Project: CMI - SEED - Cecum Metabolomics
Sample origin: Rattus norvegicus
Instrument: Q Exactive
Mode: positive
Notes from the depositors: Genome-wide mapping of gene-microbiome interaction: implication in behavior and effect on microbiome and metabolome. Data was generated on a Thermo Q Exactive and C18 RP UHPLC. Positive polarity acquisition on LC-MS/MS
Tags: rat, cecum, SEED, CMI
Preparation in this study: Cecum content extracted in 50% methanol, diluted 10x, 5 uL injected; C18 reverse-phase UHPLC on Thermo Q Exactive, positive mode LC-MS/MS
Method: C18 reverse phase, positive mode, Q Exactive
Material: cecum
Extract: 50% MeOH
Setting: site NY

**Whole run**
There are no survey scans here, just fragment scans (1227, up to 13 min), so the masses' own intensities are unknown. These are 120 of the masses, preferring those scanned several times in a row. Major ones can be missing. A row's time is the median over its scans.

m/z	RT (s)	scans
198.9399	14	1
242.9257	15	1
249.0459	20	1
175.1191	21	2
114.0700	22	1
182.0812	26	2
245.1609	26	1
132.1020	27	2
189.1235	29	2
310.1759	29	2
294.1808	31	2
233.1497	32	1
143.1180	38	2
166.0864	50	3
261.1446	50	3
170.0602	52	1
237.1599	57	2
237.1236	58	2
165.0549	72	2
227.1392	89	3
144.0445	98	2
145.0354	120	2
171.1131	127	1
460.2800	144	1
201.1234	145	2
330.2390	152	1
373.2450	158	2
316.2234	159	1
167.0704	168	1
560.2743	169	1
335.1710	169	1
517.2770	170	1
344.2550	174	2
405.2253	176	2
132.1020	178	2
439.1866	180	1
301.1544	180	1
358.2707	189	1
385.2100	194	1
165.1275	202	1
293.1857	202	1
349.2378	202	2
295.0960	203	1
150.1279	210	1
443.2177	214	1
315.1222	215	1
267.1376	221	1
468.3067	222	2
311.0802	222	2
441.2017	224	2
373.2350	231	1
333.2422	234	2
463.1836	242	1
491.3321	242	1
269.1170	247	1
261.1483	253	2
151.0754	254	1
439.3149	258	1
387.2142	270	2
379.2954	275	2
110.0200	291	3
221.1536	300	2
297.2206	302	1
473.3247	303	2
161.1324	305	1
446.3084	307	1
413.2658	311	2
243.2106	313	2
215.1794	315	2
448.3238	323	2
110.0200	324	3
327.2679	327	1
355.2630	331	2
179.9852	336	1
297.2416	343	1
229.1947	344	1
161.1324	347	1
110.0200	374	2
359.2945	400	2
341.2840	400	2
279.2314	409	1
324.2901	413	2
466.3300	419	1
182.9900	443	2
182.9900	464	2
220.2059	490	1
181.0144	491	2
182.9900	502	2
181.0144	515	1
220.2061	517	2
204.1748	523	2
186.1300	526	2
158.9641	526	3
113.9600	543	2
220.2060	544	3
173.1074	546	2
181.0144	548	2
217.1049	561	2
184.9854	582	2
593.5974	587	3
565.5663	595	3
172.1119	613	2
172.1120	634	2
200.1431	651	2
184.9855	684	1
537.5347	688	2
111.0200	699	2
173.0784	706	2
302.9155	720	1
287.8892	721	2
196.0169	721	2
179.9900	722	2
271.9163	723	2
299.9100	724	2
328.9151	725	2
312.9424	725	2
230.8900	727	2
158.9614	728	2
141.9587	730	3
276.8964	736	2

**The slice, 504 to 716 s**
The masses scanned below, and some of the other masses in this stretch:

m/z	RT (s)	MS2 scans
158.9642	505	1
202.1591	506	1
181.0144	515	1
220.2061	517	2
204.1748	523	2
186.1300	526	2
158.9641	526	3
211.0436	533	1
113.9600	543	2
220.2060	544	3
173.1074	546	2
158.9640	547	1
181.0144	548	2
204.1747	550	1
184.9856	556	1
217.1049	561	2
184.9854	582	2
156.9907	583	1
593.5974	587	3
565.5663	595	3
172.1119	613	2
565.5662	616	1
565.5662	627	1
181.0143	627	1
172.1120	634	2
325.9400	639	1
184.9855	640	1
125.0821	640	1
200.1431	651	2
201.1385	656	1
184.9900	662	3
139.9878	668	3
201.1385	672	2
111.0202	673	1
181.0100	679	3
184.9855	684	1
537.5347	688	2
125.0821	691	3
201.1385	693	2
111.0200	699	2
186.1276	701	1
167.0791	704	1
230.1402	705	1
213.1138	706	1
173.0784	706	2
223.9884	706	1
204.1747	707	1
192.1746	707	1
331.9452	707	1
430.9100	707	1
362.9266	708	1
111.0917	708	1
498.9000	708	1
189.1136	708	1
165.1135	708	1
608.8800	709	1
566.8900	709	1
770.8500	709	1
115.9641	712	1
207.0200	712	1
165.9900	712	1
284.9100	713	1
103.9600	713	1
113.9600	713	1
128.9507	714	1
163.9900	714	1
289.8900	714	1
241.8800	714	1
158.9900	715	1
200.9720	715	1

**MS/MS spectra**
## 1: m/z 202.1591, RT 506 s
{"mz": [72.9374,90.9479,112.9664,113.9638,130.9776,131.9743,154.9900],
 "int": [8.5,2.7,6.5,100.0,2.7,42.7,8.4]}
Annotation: Likely inorganic or metal-containing ion. Estimated probability 0.80.

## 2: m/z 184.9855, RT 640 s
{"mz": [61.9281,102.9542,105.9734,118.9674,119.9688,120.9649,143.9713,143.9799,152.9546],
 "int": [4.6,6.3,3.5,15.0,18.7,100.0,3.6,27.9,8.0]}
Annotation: Likely inorganic or metal-containing ion. Estimated probability 0.80.

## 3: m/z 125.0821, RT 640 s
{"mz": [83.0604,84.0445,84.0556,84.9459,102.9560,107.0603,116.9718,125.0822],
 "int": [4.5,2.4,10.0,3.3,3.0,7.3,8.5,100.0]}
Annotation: Tentative composition C5H9N4+.

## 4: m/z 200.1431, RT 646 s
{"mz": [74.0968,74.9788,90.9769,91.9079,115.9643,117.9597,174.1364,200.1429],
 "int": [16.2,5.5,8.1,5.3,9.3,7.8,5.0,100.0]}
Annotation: Ion formula C14H18N+; adduct and structure open. A better scan would help confirm this.

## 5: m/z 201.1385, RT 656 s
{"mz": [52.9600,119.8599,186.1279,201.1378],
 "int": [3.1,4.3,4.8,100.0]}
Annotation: Tentative composition C13H17N2+.

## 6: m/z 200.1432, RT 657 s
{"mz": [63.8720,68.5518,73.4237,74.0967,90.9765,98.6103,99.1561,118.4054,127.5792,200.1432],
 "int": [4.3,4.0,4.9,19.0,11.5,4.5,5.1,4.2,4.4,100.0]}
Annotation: Ion formula C14H18N+; adduct and structure open.

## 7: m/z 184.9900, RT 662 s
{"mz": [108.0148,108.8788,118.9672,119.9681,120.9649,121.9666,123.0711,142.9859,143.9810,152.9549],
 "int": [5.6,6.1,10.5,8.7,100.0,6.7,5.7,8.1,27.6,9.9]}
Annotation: Likely inorganic or metal-containing ion. Estimated probability 0.80.

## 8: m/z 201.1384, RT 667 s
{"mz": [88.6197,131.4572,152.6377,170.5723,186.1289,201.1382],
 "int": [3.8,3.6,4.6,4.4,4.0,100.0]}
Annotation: Tentative composition C13H17N2+. A better scan would help confirm this.

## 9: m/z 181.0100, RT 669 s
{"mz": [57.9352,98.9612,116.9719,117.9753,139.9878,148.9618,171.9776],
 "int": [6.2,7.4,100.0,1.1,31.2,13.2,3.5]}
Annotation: Likely inorganic or metal-containing ion. Estimated probability 0.80.

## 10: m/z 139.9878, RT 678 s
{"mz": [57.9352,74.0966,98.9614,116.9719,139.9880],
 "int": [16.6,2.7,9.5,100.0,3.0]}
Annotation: Likely inorganic or metal-containing ion. Estimated probability 0.80.

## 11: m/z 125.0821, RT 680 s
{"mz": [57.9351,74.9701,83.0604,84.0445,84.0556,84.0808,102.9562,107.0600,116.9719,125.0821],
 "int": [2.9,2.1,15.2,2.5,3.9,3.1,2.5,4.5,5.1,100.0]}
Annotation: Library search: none. No formula scored well. Fragments with one fitting formula: 84.0808 C5H10N+, 84.0556 C3H6N3+, 84.0445 C4H6NO+, 83.0604 C4H7N2+. Possible markers: 84.0808 (lysine or pipecolate immonium), 84.0445 (glutamate or glutamine fragment).

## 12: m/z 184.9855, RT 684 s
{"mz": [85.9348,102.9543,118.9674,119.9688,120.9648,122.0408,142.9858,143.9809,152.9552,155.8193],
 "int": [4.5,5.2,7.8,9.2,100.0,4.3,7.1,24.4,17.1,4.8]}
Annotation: Likely inorganic or metal-containing ion. Estimated probability 0.80.

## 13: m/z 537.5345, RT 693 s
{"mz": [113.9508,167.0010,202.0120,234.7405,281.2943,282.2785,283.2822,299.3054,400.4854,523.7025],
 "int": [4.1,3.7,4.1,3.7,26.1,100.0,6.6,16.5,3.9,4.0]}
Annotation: C34H69N2O2+; most likely C34H68N2O2 as [M+H]+. No structure assigned. A better scan would help confirm this. Estimated probability 0.85.
Annotated peaks:
  281.2943 C18H37N2+
  282.2785 C18H36NO+
  299.3054 C18H39N2O+
Candidates for C34H68N2O2 [M+H]+, with the chance of each:
  26% N-[2-(hexadecanoylamino)ethyl]hexadecanamide, CCCCCCCCCCCCCCCC(=O)NCCNC(=O)CCCCCCCCCCCCCCC
  4% 2-hexyl-N-[2-(2-hexyldecanoylamino)ethyl]decanamide, CCCCCCCCC(CCCCCC)C(=O)NCCNC(=O)C(CCCCCC)CCCCCCCC
  3% N-(1-amino-3-hydroxyoctadec-4-en-2-yl)hexadecanamide, CCCCCCCCCCCCCC=CC(O)C(CN)NC(=O)CCCCCCCCCCCCCCC
  67% something else

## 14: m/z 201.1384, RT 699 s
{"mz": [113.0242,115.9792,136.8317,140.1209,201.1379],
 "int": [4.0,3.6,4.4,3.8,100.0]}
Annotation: Ion formula C13H17N2+; adduct and structure open. A better scan would help confirm this.

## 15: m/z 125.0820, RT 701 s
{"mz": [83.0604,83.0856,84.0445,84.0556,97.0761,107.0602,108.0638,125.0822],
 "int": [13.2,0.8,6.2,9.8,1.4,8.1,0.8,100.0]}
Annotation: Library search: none. No formula scored well. Fragments with one fitting formula: 97.0761 C5H9N2+, 84.0556 C3H6N3+, 84.0445 C4H6NO+, 83.0856 C6H11+, 83.0604 C4H7N2+. Possible markers: 84.0445 (glutamate or glutamine fragment).

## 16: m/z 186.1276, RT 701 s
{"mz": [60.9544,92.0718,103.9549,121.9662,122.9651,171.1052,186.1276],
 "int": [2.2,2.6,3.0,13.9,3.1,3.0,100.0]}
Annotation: Likely inorganic or metal-containing ion. A better scan would help confirm this. Estimated probability 0.78.

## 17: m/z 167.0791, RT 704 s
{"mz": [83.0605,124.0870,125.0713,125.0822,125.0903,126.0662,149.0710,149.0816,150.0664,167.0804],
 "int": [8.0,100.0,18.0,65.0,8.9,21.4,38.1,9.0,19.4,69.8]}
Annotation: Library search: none. No formula scored well. Fragments with one fitting formula: 126.0662 C5H8N3O+, 125.0822 C5H9N4+, 125.0713 C6H9N2O+, 83.0605 C4H7N2+.

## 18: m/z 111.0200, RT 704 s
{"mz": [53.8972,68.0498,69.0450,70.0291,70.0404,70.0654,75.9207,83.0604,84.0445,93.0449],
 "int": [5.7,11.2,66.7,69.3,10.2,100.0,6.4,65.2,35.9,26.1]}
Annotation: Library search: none. No formula scored well.

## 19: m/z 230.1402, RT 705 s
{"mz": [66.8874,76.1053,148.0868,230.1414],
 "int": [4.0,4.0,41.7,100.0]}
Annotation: C12H16N5+; most likely C12H15N5 as [M+H]+. No structure assigned. Estimated probability 0.74.
Annotated peaks:
  148.0868 C8H10N3+ (loss of C4H6N2)
  230.1414 C12H16N5+ precursor

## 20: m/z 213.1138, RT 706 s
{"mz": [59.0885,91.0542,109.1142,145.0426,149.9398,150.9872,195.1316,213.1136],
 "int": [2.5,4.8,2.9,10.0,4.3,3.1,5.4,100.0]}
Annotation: Tentative composition C12H13N4+. A better scan would help confirm this.

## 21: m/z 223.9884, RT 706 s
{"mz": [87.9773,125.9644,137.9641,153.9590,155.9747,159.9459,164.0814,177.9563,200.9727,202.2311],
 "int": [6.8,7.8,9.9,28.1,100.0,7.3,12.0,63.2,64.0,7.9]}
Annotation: Likely inorganic or metal-containing ion. Estimated probability 0.80.

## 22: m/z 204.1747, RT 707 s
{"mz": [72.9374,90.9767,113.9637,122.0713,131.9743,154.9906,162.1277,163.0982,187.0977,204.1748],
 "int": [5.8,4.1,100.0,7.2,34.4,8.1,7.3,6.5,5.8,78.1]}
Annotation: Tentative composition C14H22N+. A better scan would help confirm this. Much of the strong signal is not assigned to this ion.

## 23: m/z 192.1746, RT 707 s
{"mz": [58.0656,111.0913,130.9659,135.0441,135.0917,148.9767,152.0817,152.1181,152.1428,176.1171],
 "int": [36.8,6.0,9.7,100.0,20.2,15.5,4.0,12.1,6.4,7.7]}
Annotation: Ion formula C13H22N+; adduct and structure open. A better scan would help confirm this. Much of the strong signal is not assigned to this ion.

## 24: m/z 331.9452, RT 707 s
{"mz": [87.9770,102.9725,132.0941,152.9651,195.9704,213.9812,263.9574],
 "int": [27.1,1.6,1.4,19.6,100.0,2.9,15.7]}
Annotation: Likely inorganic or metal-containing ion. Estimated probability 0.80.

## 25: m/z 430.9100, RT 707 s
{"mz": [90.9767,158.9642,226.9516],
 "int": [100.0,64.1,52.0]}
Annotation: Likely salt cluster ion. Estimated probability 0.80.

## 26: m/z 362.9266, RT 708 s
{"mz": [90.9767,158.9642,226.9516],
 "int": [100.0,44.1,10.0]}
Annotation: Likely salt cluster ion. Estimated probability 0.94.

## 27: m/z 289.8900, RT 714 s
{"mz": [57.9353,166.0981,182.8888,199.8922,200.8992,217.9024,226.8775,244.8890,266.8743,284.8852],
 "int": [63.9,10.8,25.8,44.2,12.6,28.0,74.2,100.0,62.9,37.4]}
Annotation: Likely inorganic or metal-containing ion. Estimated probability 0.80.

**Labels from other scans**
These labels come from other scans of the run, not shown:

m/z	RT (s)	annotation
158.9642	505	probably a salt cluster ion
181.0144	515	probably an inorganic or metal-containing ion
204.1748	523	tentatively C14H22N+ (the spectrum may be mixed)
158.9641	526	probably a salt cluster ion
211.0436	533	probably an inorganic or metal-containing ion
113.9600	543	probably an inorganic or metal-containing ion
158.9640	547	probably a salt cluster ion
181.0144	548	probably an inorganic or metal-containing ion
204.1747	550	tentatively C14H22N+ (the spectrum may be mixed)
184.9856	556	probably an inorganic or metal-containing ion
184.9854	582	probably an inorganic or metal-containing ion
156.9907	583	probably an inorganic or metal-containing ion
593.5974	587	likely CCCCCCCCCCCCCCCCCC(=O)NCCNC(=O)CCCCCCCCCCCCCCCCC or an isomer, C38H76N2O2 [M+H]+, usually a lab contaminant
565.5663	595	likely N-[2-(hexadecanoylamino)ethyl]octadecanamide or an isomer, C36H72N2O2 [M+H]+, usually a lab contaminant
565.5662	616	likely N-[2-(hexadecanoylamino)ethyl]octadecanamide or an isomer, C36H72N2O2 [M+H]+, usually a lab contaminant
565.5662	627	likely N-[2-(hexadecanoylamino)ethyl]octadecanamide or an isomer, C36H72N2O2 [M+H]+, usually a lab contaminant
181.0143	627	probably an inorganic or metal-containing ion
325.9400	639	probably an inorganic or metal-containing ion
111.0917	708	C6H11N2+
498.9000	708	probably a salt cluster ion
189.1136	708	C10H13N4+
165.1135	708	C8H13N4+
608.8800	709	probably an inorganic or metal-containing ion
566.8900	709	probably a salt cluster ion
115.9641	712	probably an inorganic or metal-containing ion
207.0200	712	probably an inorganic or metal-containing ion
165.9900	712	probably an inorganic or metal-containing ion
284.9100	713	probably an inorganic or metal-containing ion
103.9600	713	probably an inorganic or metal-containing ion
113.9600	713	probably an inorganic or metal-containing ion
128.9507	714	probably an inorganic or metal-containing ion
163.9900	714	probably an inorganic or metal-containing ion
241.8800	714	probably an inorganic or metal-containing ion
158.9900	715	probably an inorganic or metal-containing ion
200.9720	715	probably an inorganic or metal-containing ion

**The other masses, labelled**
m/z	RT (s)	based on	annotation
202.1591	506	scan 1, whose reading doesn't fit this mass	not assigned
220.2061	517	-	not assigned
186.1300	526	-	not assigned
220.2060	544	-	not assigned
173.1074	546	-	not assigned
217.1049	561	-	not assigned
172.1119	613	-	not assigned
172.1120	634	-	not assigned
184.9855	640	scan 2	probably an inorganic or metal-containing ion
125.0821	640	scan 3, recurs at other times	tentatively C5H9N4+ (perhaps background, or a peak's tail)
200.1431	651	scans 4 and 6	probably C14H18N+
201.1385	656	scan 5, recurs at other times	tentatively C13H17N2+ (perhaps background, or a peak's tail)
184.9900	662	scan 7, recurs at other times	probably an inorganic or metal-containing ion (perhaps background, or a peak's tail)
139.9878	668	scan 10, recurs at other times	probably an inorganic or metal-containing ion (perhaps background, or a peak's tail)
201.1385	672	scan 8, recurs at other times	tentatively C13H17N2+ (perhaps background, or a peak's tail)
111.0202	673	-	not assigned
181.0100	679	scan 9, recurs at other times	probably an inorganic or metal-containing ion (perhaps background, or a peak's tail)
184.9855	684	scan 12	probably an inorganic or metal-containing ion
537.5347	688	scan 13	probably C34H68N2O2 [M+H]+
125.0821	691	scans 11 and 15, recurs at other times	not assigned (perhaps background, or a peak's tail)
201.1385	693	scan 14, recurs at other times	probably C13H17N2+ (perhaps background, or a peak's tail)
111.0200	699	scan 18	not assigned
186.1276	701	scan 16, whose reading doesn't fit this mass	not assigned
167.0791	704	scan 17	not assigned
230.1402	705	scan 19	probably C12H15N5 [M+H]+
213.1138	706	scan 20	tentatively C12H13N4+
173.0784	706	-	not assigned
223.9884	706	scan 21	probably an inorganic or metal-containing ion
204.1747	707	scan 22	tentatively C14H22N+ (the spectrum may be mixed)
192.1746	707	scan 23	probably C13H22N+ (the spectrum may be mixed)
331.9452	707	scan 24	probably an inorganic or metal-containing ion
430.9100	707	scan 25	probably a salt cluster ion
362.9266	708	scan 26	probably a salt cluster ion
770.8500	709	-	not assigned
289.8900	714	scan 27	probably an inorganic or metal-containing ion